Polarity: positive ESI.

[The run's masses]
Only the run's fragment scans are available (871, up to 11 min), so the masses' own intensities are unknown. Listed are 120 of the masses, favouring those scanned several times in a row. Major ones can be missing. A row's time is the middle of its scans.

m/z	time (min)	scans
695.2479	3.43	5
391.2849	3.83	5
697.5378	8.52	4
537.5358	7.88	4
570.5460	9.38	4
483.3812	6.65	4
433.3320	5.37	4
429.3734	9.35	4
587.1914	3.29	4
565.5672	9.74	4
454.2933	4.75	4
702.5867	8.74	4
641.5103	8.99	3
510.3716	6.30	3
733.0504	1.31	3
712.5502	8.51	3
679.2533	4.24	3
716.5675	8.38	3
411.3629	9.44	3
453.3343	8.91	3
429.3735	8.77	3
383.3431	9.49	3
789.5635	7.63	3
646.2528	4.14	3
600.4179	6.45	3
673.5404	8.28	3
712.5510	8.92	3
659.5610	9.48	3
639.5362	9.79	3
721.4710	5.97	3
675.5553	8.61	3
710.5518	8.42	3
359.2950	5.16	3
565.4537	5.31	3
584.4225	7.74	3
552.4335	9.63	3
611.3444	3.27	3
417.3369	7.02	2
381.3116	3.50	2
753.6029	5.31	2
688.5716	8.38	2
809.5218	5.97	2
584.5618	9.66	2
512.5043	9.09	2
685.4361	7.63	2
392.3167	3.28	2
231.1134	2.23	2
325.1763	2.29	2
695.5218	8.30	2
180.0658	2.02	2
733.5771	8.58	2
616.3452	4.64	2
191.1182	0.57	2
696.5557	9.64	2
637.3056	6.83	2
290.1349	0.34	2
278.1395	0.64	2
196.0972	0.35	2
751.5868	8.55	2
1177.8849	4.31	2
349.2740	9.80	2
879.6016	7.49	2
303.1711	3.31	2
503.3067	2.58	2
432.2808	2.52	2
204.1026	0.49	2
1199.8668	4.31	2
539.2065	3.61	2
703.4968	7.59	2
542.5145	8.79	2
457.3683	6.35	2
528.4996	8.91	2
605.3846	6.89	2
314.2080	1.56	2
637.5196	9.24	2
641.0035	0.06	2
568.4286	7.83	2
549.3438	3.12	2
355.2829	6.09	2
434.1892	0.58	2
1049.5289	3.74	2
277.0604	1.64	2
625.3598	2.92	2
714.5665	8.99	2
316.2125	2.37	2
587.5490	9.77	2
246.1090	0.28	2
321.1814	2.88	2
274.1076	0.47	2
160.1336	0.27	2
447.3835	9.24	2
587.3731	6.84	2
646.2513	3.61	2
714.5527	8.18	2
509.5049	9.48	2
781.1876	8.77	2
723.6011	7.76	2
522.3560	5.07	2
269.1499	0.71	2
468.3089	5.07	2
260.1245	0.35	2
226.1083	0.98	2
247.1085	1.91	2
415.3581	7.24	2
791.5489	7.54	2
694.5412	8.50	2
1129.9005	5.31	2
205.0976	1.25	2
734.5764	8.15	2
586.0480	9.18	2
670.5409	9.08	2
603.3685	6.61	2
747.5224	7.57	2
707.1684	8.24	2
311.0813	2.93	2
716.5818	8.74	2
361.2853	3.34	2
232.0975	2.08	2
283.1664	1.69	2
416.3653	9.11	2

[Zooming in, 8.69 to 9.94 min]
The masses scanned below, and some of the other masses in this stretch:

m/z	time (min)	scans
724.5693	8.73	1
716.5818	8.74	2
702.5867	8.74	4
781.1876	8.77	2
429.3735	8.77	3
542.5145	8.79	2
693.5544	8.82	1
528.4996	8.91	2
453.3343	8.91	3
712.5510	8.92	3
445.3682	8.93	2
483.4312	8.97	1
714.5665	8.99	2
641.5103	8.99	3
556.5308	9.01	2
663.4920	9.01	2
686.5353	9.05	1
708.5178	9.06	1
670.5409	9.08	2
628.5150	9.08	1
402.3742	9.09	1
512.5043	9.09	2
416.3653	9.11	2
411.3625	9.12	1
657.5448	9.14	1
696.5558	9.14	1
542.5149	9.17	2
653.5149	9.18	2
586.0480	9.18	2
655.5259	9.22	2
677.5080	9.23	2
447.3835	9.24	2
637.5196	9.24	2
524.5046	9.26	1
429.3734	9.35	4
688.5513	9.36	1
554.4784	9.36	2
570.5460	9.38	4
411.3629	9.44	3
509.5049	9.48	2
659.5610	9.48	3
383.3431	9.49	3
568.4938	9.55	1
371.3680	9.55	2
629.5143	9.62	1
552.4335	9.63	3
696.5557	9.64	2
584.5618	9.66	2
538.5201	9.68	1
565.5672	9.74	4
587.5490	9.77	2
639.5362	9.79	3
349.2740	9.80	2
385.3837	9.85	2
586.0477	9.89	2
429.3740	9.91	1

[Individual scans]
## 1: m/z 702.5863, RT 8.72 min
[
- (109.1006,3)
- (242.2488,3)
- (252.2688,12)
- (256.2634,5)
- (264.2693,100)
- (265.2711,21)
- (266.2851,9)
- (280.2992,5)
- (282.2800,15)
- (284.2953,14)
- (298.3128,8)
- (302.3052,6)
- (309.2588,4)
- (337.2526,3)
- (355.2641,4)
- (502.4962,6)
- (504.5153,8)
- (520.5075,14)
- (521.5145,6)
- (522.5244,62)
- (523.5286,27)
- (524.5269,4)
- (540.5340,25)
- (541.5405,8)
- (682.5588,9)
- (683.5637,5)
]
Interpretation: Likely formula C40H79NO8 ([M+H]+, ion C40H80NO8+). Estimated probability 0.91.
Peaks: 252.2688: C17H34N+ | 256.2634: C16H34NO+ | 264.2693: C18H34N+ | 266.2851: C18H36N+ | 282.2800: C18H36NO+ | 284.2953: C18H38NO+ | 302.3052: C18H40NO2+ | 504.5153: C34H66NO+ (loss of C6H14O7) | 522.5244: C34H68NO2+ (loss of C6H12O6)

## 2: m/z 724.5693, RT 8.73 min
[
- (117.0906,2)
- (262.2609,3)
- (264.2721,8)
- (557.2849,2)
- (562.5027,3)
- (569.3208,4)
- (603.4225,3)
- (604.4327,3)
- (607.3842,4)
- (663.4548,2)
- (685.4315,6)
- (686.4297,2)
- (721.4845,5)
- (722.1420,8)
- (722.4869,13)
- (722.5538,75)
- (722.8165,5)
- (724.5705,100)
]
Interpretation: Elutes with scan 1, and the two masses fit one molecule, C40H79NO8, as [M+H]+ there and [M+Na]+ here. The ion is then C40H79NNaO8+.

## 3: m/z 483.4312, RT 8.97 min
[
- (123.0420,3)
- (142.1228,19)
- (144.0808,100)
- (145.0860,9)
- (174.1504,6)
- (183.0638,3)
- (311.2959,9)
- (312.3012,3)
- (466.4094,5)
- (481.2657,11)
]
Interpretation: [M+H]+ of C32H54N2O; probably Tryptamide 482.4, CCCCCCCCCCCCCCCCCCCCCC(=O)NCCc1c[nH]c2ccccc12 or a near isomer. Estimated probability 0.75.
Peaks: 142.1228: C8H16NO+ | 144.0808: C10H10N+

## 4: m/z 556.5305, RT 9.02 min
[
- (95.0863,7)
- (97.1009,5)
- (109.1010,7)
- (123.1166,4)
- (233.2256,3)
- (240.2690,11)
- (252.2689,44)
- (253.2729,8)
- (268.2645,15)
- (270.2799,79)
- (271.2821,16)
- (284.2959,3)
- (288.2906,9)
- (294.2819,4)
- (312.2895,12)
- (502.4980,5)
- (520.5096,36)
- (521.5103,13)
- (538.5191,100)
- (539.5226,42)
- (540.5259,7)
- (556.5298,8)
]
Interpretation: Likely formula C34H69NO4 ([M+H]+, ion C34H70NO4+). Estimated probability 0.99.
Peaks: 95.0863: C7H11+ | 97.1009: C7H13+ | 109.1010: C8H13+ | 123.1166: C9H15+ | 240.2690: C16H34N+ | 252.2689: C17H34N+ | 268.2645: C17H34NO+ | 270.2799: C17H36NO+ | 288.2906: C17H38NO2+ | 502.4980: C34H64NO+ (loss of 3 H2O) | 520.5096: C34H66NO2+ (loss of 2 H2O) | 538.5191: C34H68NO3+ (loss of H2O) | 556.5298: C34H70NO4+ precursor

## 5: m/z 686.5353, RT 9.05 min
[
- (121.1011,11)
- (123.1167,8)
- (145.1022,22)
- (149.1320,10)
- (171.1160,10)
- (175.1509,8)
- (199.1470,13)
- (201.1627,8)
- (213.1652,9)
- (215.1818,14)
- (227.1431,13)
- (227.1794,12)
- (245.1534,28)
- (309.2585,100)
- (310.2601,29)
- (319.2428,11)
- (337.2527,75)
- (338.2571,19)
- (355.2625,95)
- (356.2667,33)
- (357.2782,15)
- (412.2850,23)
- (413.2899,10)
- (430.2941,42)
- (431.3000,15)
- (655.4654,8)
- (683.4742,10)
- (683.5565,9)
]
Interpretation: Ion formula probably C42H72NO6+. This scan alone may not settle the call.

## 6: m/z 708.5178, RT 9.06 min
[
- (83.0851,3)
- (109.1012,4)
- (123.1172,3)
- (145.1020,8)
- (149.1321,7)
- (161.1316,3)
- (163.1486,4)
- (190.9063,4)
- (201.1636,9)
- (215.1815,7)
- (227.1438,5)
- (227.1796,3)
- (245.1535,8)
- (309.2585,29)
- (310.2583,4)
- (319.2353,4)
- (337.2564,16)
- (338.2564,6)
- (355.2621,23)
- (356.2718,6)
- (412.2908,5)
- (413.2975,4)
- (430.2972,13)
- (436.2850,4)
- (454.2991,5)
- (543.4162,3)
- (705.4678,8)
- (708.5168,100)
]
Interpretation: Likely formula C42H71NO6 ([M+Na]+, ion C42H71NNaO6+). Estimated probability 0.89. Class: Steroids and steroid derivatives. This ion alone may not settle the call.
Peaks: 83.0851: C6H11+ | 109.1012: C8H13+ | 123.1172: C9H15+ | 145.1020: C11H13+ | 149.1321: C11H17+ | 163.1486: C12H19+ | 201.1636: C15H21+ | 227.1438: C16H19O+ | 227.1796: C17H23+ | 245.1535: C16H21O2+ | 309.2585: C23H33+ | 355.2621: C22H36NaO2+ | 356.2718: C24H36O2+• | 430.2972: C26H40NO4+ | 436.2850: C26H39NNaO3+ | 708.5168: C42H71NNaO6+ precursor

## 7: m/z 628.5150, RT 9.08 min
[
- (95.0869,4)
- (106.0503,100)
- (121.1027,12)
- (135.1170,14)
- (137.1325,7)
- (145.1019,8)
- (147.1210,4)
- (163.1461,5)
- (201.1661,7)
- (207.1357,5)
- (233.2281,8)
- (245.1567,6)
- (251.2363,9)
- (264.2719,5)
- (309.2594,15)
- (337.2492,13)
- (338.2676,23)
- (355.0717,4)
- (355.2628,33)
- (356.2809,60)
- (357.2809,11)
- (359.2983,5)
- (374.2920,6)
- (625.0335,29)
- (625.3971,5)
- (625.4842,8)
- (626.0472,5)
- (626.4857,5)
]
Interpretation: Ion formula probably C36H70NO7+. Estimated probability 0.57.
Peaks: 135.1170: C10H15+ | 137.1325: C10H17+ | 145.1019: C11H13+ | 233.2281: C17H29+ | 309.2594: C23H33+ | 356.2809: C20H38NO4+ | 374.2920: C20H40NO5+

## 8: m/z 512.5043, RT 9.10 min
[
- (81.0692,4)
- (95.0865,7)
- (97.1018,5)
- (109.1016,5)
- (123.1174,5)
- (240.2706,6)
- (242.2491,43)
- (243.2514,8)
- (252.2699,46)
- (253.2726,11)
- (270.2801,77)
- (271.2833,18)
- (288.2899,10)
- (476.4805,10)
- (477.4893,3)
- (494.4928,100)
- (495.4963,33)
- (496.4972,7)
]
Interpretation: Composition C32H66NO3+; not identified further. Estimated probability 1.00. Class: Sphingolipids.
Peaks: 95.0865: C7H11+ | 97.1018: C7H13+ | 109.1016: C8H13+ | 123.1174: C9H15+ | 242.2491: C15H32NO+ | 252.2699: C17H34N+ | 270.2801: C17H36NO+ | 288.2899: C17H38NO2+

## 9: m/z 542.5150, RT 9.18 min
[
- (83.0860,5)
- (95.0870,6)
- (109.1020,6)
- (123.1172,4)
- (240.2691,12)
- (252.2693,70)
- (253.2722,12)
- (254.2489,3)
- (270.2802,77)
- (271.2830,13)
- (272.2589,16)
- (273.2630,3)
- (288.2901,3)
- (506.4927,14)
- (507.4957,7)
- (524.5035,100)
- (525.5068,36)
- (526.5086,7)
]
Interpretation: Likely formula C33H67NO4 ([M+H]+, ion C33H68NO4+). Estimated probability 0.99.
Peaks: 83.0860: C6H11+ | 109.1020: C8H13+ | 240.2691: C16H34N+ | 252.2693: C17H34N+ | 270.2802: C17H36NO+ | 272.2589: C16H34NO2+ | 524.5035: C33H66NO3+ (loss of H2O)

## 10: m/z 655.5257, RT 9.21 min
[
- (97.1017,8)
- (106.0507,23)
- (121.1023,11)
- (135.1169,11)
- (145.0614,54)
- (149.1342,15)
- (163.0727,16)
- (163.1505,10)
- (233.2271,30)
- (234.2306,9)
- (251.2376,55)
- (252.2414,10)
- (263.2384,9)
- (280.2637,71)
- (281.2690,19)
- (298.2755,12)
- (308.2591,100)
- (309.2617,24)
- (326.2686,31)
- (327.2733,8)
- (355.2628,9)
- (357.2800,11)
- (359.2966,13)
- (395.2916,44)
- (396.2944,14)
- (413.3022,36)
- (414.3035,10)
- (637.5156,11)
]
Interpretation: Likely formula C37H70N2O7 ([M+H]+, ion C37H71N2O7+). Estimated probability 0.99.
Peaks: 97.1017: C7H13+ | 106.0507: C3H8NO3+ | 121.1023: C9H13+ | 135.1169: C10H15+ | 145.0614: C5H9N2O3+ | 163.0727: C5H11N2O4+ | 233.2271: C17H29+ | 251.2376: C17H31O+ | 263.2384: C18H31O+ | 280.2637: C18H34NO+ | 298.2755: C18H36NO2+ | 308.2591: C19H34NO2+ | 357.2800: C24H37O2+ | 359.2966: C24H39O2+ | 395.2916: C22H39N2O4+ | 413.3022: C22H41N2O5+ | 637.5156: C37H69N2O6+ (loss of H2O)
Structure candidates for C37H70N2O7 [M+H]+, most likely first: 0.49 CC(C)CCCCCCCCCCCC(=O)OC(CCCCCCCCCCCC(C)C)CC(=O)NCC(=O)NC(CO)C(=O)O | 0.05 NAGlySer 15:0/17:0, CCCCCCCCCCCCCCC(=O)OC(CCCCCCCC)CCCCCCCC(=O)NCC(=O)NC(CO)C(=O)O | 0.46 other

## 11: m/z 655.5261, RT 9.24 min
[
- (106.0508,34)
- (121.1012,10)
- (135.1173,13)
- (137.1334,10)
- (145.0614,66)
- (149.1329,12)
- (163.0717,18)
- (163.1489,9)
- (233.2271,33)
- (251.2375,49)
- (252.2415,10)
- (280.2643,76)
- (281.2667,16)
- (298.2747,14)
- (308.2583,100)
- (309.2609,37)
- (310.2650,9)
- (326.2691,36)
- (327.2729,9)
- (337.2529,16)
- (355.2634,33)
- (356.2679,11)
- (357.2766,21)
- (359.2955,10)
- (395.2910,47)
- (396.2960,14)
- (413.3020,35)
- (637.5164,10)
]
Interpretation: Likely formula C37H70N2O7 ([M+H]+, ion C37H71N2O7+). Estimated probability 0.99.
Peaks: 106.0508: C3H8NO3+ | 121.1012: C9H13+ | 135.1173: C10H15+ | 137.1334: C10H17+ | 145.0614: C5H9N2O3+ | 149.1329: C11H17+ | 163.0717: C5H11N2O4+ | 163.1489: C12H19+ | 233.2271: C17H29+ | 251.2375: C17H31O+ | 280.2643: C18H34NO+ | 298.2747: C18H36NO2+ | 308.2583: C19H34NO2+ | 326.2691: C19H36NO3+ | 337.2529: C24H33O+ | 355.2634: C24H35O2+ | 357.2766: C19H37N2O4+ | 359.2955: C24H39O2+ | 395.2910: C22H39N2O4+ | 413.3020: C22H41N2O5+ | 637.5164: C37H69N2O6+ (loss of H2O)
Structure candidates for C37H70N2O7 [M+H]+, most likely first: 0.49 CC(C)CCCCCCCCCCCC(=O)OC(CCCCCCCCCCCC(C)C)CC(=O)NCC(=O)NC(CO)C(=O)O | 0.05 NAGlySer 15:0/17:0, CCCCCCCCCCCCCCC(=O)OC(CCCCCCCC)CCCCCCCC(=O)NCC(=O)NC(CO)C(=O)O | 0.46 other

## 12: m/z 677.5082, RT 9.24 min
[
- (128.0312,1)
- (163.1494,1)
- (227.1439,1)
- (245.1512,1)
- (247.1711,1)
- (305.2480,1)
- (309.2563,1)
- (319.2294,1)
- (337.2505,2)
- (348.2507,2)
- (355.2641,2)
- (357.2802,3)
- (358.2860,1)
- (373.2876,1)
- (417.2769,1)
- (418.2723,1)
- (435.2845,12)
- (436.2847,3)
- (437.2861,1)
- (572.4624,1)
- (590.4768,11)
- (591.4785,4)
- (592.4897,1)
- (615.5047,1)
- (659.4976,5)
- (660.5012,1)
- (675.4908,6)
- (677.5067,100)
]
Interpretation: Appears at about the same time as scan 10, and together they fit one molecule, C37H70N2O7, as [M+H]+ there and [M+Na]+ here. That would make the ion C37H70N2NaO7+.
Peaks: 163.1494: C12H19+ | 227.1439: C16H19O+ | 247.1711: C16H23O2+ | 305.2480: C20H33O2+ | 355.2641: C24H35O2+ | 357.2802: C24H37O2+ | 435.2845: C22H40N2NaO5+ | 590.4768: C34H65NNaO5+ (loss of C3H5NO2) | 659.4976: C37H68N2NaO6+ (loss of H2O) | 677.5067: C37H70N2NaO7+ precursor
Structure candidates for C37H70N2O7 [M+Na]+, most likely first: 0.48 CC(C)CCCCCCCCCCCC(=O)OC(CCCCCCCCCCCC(C)C)CC(=O)NCC(=O)NC(CO)C(=O)O | 0.07 NAGlySer 15:0/17:0, CCCCCCCCCCCCCCC(=O)OC(CCCCCCCC)CCCCCCCC(=O)NCC(=O)NC(CO)C(=O)O | 0.05 CCCC(C)CCCCCCCCCC(CC(=O)NCC(=O)NC(CO)C(=O)O)OC(=O)CCCCCCCCCCCC(C)C | 0.40 other

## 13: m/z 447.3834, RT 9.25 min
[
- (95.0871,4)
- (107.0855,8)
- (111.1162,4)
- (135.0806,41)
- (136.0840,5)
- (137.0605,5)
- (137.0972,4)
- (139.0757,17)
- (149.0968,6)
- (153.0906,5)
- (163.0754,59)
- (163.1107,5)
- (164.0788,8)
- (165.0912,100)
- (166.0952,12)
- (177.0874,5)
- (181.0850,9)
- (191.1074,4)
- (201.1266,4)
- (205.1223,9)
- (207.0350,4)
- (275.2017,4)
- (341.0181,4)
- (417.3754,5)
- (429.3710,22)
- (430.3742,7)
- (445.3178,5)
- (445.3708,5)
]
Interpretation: Composition C29H51O3+; not identified further. Estimated probability 1.00.
Peaks: 107.0855: C8H11+ | 135.0806: C9H11O+ | 137.0605: C8H9O2+ | 139.0757: C8H11O2+ | 149.0968: C10H13O+ | 153.0906: C9H13O2+ | 163.0754: C10H11O2+ | 165.0912: C10H13O2+ | 191.1074: C12H15O2+ | 205.1223: C13H17O2+ | 275.2017: C18H27O2+ (loss of C11H24O) | 417.3754: C28H49O2+ (loss of CH2O)

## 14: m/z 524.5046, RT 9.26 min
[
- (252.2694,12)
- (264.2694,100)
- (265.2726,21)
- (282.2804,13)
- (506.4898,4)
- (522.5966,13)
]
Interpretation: Fragments are those of a ceramide. Mass fits Cer 18:1;O2/15:0, C33H65NO3, as [M+H]+.
Peaks: 252.2694: C17H34N+ | 264.2694: C18H34N+ | 282.2804: C18H36NO+

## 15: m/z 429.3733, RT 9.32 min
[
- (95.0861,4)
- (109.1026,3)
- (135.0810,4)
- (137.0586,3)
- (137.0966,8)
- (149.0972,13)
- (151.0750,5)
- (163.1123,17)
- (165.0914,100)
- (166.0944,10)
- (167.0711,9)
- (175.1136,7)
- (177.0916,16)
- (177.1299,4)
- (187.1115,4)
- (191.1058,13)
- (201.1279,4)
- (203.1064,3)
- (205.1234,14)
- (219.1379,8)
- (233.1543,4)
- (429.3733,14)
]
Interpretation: Composition C29H49O2+; not identified further. Estimated probability 0.98.
Peaks: 95.0861: C7H11+ | 135.0810: C9H11O+ | 137.0966: C9H13O+ | 149.0972: C10H13O+ | 151.0750: C9H11O2+ | 163.1123: C11H15O+ | 165.0914: C10H13O2+ | 177.0916: C11H13O2+ | 201.1279: C14H17O+ | 205.1234: C13H17O2+ | 219.1379: C14H19O2+ | 429.3733: C29H49O2+ precursor
Structure candidates for C29H48O2 [M+H]+, most likely first: 0.26 Cc1c(C)c2c(c(C)c1O)CCC(C)(C=CCC(C)CCCC(C)CCCC(C)C)O2 | 0.74 other

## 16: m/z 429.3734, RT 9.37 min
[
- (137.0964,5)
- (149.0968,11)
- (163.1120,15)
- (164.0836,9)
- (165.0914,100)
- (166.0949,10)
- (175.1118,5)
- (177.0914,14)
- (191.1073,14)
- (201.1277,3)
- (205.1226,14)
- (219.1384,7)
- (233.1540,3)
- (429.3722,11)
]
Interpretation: Composition C29H49O2+; not identified further. Estimated probability 0.98. Class: Prenol lipids.
Peaks: 137.0964: C9H13O+ | 149.0968: C10H13O+ | 163.1120: C11H15O+ | 165.0914: C10H13O2+ | 175.1118: C12H15O+ | 177.0914: C11H13O2+ | 191.1073: C12H15O2+ | 205.1226: C13H17O2+ | 219.1384: C14H19O2+ | 429.3722: C29H49O2+ precursor

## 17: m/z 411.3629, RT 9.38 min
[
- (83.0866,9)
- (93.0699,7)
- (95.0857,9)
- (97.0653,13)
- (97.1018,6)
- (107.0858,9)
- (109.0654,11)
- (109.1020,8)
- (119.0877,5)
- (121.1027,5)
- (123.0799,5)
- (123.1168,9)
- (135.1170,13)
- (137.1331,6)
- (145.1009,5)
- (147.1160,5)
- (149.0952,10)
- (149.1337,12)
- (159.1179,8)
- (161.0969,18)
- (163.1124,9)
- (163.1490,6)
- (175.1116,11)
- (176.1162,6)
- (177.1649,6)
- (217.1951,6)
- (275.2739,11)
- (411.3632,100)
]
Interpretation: Composition C29H47O+; not identified further. Estimated probability 1.00.
Peaks: 83.0866: C6H11+ | 93.0699: C7H9+ | 95.0857: C7H11+ | 97.0653: C6H9O+ | 97.1018: C7H13+ | 107.0858: C8H11+ | 109.0654: C7H9O+ | 109.1020: C8H13+ | 123.0799: C8H11O+ | 123.1168: C9H15+ | 135.1170: C10H15+ | 137.1331: C10H17+ | 145.1009: C11H13+ | 149.1337: C11H17+ | 159.1179: C12H15+ | 161.0969: C11H13O+ | 163.1124: C11H15O+ | 163.1490: C12H19+ | 175.1116: C12H15O+ | 177.1649: C13H21+ | 217.1951: C16H25+ (loss of C13H22O) | 275.2739: C20H35+ (loss of C9H12O) | 411.3632: C29H47O+ precursor
Structure candidates for C29H46O [M+H]+, most likely first: 0.41 Stigmasta-4,6-dien-3-one, CCC(CCC(C)C1CCC2C3C=CC4=CC(=O)CCC4(C)C3CCC12C)C(C)C | 0.59 other

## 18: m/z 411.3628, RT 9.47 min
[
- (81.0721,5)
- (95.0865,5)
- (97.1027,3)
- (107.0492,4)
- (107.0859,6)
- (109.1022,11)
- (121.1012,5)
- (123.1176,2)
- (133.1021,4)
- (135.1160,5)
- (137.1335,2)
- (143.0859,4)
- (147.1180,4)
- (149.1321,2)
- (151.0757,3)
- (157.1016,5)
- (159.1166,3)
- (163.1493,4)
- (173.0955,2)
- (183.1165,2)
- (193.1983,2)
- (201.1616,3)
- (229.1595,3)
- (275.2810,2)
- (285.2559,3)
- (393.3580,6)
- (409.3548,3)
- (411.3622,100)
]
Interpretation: Composition C29H47O+; not identified further. Estimated probability 0.99. Class: Steroids and steroid derivatives.
Peaks: 95.0865: C7H11+ | 107.0492: C7H7O+ | 107.0859: C8H11+ | 109.1022: C8H13+ | 121.1012: C9H13+ | 123.1176: C9H15+ | 133.1021: C10H13+ | 137.1335: C10H17+ | 143.0859: C11H11+ | 147.1180: C11H15+ | 149.1321: C11H17+ | 157.1016: C12H13+ | 159.1166: C12H15+ | 163.1493: C12H19+ | 183.1165: C14H15+ | 229.1595: C16H21O+ (loss of C13H26)
Structure candidates for C29H46O [M+H]+, most likely first: 0.15 C=C(C(C)C)C1CC1C(C)C1CCC2C3CC=C4CC(O)CCC4(C)C3CCC12C | 0.10 C=C(CCC(C)C1CC1C)C1CCC2C3CC=C4CC(O)CCC4(C)C3CCC12C | 0.10 4alpha-methyl-5alpha-ergosta-8,14,24(28)-trien-3beta-ol, C=C(CCC(C)C1CC=C2C3=C(CCC21C)C1(C)CCC(O)C(C)C1CC3)C(C)C | 0.04 CC1(C)CC=C(CCC2CCC3C4CC=C5CC(O)CCC5(C)C4CCC23C)CC1 | 0.61 other

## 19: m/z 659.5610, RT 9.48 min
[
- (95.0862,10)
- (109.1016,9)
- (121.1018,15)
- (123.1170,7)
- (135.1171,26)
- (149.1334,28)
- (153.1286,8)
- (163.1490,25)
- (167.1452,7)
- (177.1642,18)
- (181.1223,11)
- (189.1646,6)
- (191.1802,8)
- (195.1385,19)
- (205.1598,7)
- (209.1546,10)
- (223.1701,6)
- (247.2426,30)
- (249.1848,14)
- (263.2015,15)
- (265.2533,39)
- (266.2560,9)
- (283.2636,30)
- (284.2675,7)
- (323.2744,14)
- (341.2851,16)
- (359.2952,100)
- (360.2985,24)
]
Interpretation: Likely formula C42H74O5 ([M+H]+, ion C42H75O5+). Estimated probability 0.91.
Peaks: 95.0862: C7H11+ | 109.1016: C8H13+ | 121.1018: C9H13+ | 123.1170: C9H15+ | 135.1171: C10H15+ | 149.1334: C11H17+ | 153.1286: C10H17O+ | 163.1490: C12H19+ | 177.1642: C13H21+ | 181.1223: C11H17O2+ | 189.1646: C14H21+ | 191.1802: C14H23+ | 195.1385: C12H19O2+ | 205.1598: C14H21O+ | 209.1546: C13H21O2+ | 223.1701: C14H23O2+ | 247.2426: C18H31+ | 249.1848: C16H25O2+ | 263.2015: C17H27O2+ | 265.2533: C18H33O+ | 283.2636: C18H35O2+ | 323.2744: C24H35+ | 341.2851: C24H37O+ | 359.2952: C24H39O2+

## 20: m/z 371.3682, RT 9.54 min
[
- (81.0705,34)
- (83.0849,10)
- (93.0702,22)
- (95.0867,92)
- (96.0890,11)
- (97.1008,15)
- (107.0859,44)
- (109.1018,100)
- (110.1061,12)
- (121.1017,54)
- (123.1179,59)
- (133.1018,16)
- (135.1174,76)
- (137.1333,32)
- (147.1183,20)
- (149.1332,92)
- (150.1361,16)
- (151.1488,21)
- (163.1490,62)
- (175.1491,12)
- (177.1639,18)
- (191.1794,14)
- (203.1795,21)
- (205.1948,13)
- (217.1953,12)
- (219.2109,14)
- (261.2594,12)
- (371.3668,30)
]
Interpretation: Composition C27H47+; not identified further. Estimated probability 1.00.
Peaks: 81.0705: C6H9+ | 83.0849: C6H11+ | 93.0702: C7H9+ | 95.0867: C7H11+ | 97.1008: C7H13+ | 107.0859: C8H11+ | 109.1018: C8H13+ | 121.1017: C9H13+ | 123.1179: C9H15+ | 133.1018: C10H13+ | 135.1174: C10H15+ | 137.1333: C10H17+ | 147.1183: C11H15+ | 149.1332: C11H17+ | 151.1488: C11H19+ | 163.1490: C12H19+ | 175.1491: C13H19+ (loss of C14H28) | 177.1639: C13H21+ (loss of C14H26) | 191.1794: C14H23+ (loss of C13H24) | 203.1795: C15H23+ (loss of C12H24) | 217.1953: C16H25+ (loss of C11H22) | 219.2109: C16H27+ (loss of C11H20) | 261.2594: C19H33+ (loss of C8H14) | 371.3668: C27H47+ precursor

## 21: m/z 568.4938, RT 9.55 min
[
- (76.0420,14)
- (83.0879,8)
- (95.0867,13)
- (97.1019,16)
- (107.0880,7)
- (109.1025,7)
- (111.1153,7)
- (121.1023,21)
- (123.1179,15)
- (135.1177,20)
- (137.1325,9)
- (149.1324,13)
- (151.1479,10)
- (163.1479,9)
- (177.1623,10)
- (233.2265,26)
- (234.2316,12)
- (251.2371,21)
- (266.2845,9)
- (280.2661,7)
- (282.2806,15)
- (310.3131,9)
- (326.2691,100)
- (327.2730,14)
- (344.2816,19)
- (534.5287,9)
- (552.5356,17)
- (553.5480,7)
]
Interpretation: [M+H]+ of C34H65NO5; a weak lead is CC(C)CCCCCCCCCCCC(=O)OC(CCCCCCCCCCCC(C)C)CC(=O)NCC(=O)O or something close to it. Estimated probability 0.52.
Peaks: 95.0867: C7H11+ | 97.1019: C7H13+ | 109.1025: C8H13+ | 121.1023: C9H13+ | 123.1179: C9H15+ | 135.1177: C10H15+ | 137.1325: C10H17+ | 149.1324: C11H17+ | 151.1479: C11H19+ | 163.1479: C12H19+ | 233.2265: C17H29+ | 251.2371: C17H31O+ | 266.2845: C18H36N+ | 282.2806: C18H36NO+ | 326.2691: C19H36NO3+ | 344.2816: C19H38NO4+
Structure candidates for C34H65NO5 [M+H]+, most likely first: 0.41 CC(C)CCCCCCCCCCCC(=O)OC(CCCCCCCCCCCC(C)C)CC(=O)NCC(=O)O | 0.59 other

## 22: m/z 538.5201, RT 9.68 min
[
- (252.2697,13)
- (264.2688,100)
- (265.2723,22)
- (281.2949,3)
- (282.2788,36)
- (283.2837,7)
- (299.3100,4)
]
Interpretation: The fragments point to ceramide: Cer 18:1;O2/16:0, C34H67NO3, [M+H]+. Double-bond positions are not determined.
Peaks: 252.2697: C17H34N+ | 264.2688: C18H34N+

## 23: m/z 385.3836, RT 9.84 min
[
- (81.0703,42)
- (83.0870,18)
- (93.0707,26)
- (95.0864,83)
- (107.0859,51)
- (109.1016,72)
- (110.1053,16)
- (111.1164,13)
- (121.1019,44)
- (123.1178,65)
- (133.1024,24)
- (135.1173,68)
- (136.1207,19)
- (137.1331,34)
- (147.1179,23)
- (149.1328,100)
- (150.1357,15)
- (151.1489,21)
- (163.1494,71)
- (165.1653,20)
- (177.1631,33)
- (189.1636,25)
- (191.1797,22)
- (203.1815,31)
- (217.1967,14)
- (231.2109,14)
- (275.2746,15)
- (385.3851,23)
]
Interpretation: Ion formula probably C28H49+. Estimated probability 0.76.
Peaks: 81.0703: C6H9+ | 93.0707: C7H9+ | 95.0864: C7H11+ | 107.0859: C8H11+ | 109.1016: C8H13+ | 111.1164: C8H15+ | 121.1019: C9H13+ | 123.1178: C9H15+ | 133.1024: C10H13+ | 135.1173: C10H15+ | 137.1331: C10H17+ | 147.1179: C11H15+ | 149.1328: C11H17+ | 151.1489: C11H19+ | 163.1494: C12H19+ | 165.1653: C12H21+ | 189.1636: C14H21+ (loss of C14H28) | 191.1797: C14H23+ (loss of C14H26) | 217.1967: C16H25+ (loss of C12H24) | 231.2109: C17H27+ (loss of C11H22) | 275.2746: C20H35+ (loss of C8H14) | 385.3851: C28H49+ precursor
Structure candidates, most likely first: 0.27 Campestanol, CC(C)C(C)CCC(C)C1CCC2C3CCC4CC(O)CCC4(C)C3CCC12C as [M+H-H2O]+ | 0.07 CC(CCCC(C)(C)C)C1CCC2C3CCC4CC(O)CCC4(C)C3CCC12C as [M+H-H2O]+ | 0.03 CC(C)CCCC(C)C1CCC2C3CCC4(C)C=CCCC4(C)C3CCC12C as [M+H]+ | 0.63 other

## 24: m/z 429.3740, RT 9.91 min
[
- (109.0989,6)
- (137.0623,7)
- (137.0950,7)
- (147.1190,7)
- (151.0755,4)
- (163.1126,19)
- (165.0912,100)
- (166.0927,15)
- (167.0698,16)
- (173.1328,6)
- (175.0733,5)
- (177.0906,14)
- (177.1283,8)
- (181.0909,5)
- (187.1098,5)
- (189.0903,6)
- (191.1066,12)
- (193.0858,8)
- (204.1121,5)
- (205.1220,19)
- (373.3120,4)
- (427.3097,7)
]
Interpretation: Composition C29H49O2+; not identified further. This scan alone may not settle the call. Estimated probability 0.93.
Peaks: 151.0755: C9H11O2+ | 163.1126: C11H15O+ | 165.0912: C10H13O2+ | 173.1328: C13H17+ | 177.1283: C12H17O+ | 191.1066: C12H15O2+ | 373.3120: C25H41O2+ (loss of C4H8)

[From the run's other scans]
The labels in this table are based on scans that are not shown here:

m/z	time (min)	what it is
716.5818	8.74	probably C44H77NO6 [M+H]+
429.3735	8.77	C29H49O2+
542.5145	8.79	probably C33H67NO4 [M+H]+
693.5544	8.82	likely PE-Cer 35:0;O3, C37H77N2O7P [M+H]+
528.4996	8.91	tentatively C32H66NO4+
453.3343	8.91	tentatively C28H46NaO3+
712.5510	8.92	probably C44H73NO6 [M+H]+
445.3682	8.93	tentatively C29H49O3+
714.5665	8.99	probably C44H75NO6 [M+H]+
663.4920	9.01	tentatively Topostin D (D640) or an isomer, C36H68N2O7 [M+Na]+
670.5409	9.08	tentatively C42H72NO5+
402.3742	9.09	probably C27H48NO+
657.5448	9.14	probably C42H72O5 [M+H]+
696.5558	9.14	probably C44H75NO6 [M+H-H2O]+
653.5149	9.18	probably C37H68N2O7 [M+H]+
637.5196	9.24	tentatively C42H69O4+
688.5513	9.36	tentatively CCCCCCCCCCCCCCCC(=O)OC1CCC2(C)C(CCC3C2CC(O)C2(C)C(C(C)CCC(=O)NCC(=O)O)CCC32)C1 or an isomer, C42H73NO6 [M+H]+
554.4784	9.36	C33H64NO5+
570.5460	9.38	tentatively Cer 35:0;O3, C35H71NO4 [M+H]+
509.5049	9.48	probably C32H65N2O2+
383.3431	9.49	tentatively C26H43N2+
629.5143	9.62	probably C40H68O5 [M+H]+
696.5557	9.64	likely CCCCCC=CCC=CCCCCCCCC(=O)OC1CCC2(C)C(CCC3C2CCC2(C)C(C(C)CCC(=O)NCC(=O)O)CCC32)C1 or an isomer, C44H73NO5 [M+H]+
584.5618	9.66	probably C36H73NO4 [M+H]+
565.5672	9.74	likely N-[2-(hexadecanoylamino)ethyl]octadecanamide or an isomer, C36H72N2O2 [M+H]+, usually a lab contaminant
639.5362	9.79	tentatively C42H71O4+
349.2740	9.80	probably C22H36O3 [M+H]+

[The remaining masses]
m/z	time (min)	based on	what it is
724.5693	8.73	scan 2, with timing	probably [M+Na]+ of the molecule that gives 702.5867 (C40H79NO8)
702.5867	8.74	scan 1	probably C40H79NO8 [M+H]+
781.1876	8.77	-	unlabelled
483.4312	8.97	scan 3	likely Tryptamide 482.4 or an isomer, C32H54N2O [M+H]+
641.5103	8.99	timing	probably [M+H]+ of the molecule that gives 663.4920 (tentatively Topostin D (D640) or an isomer)
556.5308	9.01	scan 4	probably C34H69NO4 [M+H]+
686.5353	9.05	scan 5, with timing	probably [M+H]+ of the molecule that gives 708.5178 (C42H71NO6)
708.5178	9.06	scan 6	probably C42H71NO6 [M+Na]+
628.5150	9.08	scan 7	tentatively C36H70NO7+
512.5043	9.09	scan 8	C32H66NO3+
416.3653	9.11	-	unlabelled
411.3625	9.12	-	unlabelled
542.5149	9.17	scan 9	probably C33H67NO4 [M+H]+
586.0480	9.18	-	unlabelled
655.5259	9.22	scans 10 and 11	probably C37H70N2O7 [M+H]+
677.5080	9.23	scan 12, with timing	probably [M+Na]+ of the molecule that gives 655.5259 (C37H70N2O7)
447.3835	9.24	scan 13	C29H51O3+
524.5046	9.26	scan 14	Cer 18:1;O2/15:0, C33H65NO3 [M+H]+
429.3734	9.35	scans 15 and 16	C29H49O2+
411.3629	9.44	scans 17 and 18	C29H47O+
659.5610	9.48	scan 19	probably C42H74O5 [M+H]+
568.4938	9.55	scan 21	tentatively CC(C)CCCCCCCCCCCC(=O)OC(CCCCCCCCCCCC(C)C)CC(=O)NCC(=O)O or an isomer, C34H65NO5 [M+H]+
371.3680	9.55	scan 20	C27H47+
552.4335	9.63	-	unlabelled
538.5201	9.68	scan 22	Cer 18:1;O2/16:0, C34H67NO3 [M+H]+
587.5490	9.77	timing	probably [M+Na]+ of the molecule that gives 565.5672 (likely N-[2-(hexadecanoylamino)ethyl]octadecanamide or an isomer), usually a lab contaminant
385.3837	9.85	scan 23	tentatively C28H49+
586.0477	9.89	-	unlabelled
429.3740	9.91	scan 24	probably C29H49O2+

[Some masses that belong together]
- At 8.74 min, 2 masses probably come from one molecule, C40H79NO8: 702.5867 [M+H]+ and 724.5693 [M+Na]+.
- At 9.01 min, 2 masses probably come from one molecule, tentatively Topostin D (D640) or an isomer (C36H68N2O7): 663.4920 [M+Na]+ and 641.5103 [M+H]+.
- At 9.06 min, 2 masses probably come from one molecule, C42H71NO6: 708.5178 [M+Na]+ and 686.5353 [M+H]+.
- At 9.22 min, 2 masses probably come from one molecule, C37H70N2O7: 655.5259 [M+H]+ and 677.5080 [M+Na]+.
- At 9.74 min, 2 masses probably come from one molecule, likely N-[2-(hexadecanoylamino)ethyl]octadecanamide or an isomer (C36H72N2O2), usually a lab contaminant: 565.5672 [M+H]+ and 587.5490 [M+Na]+.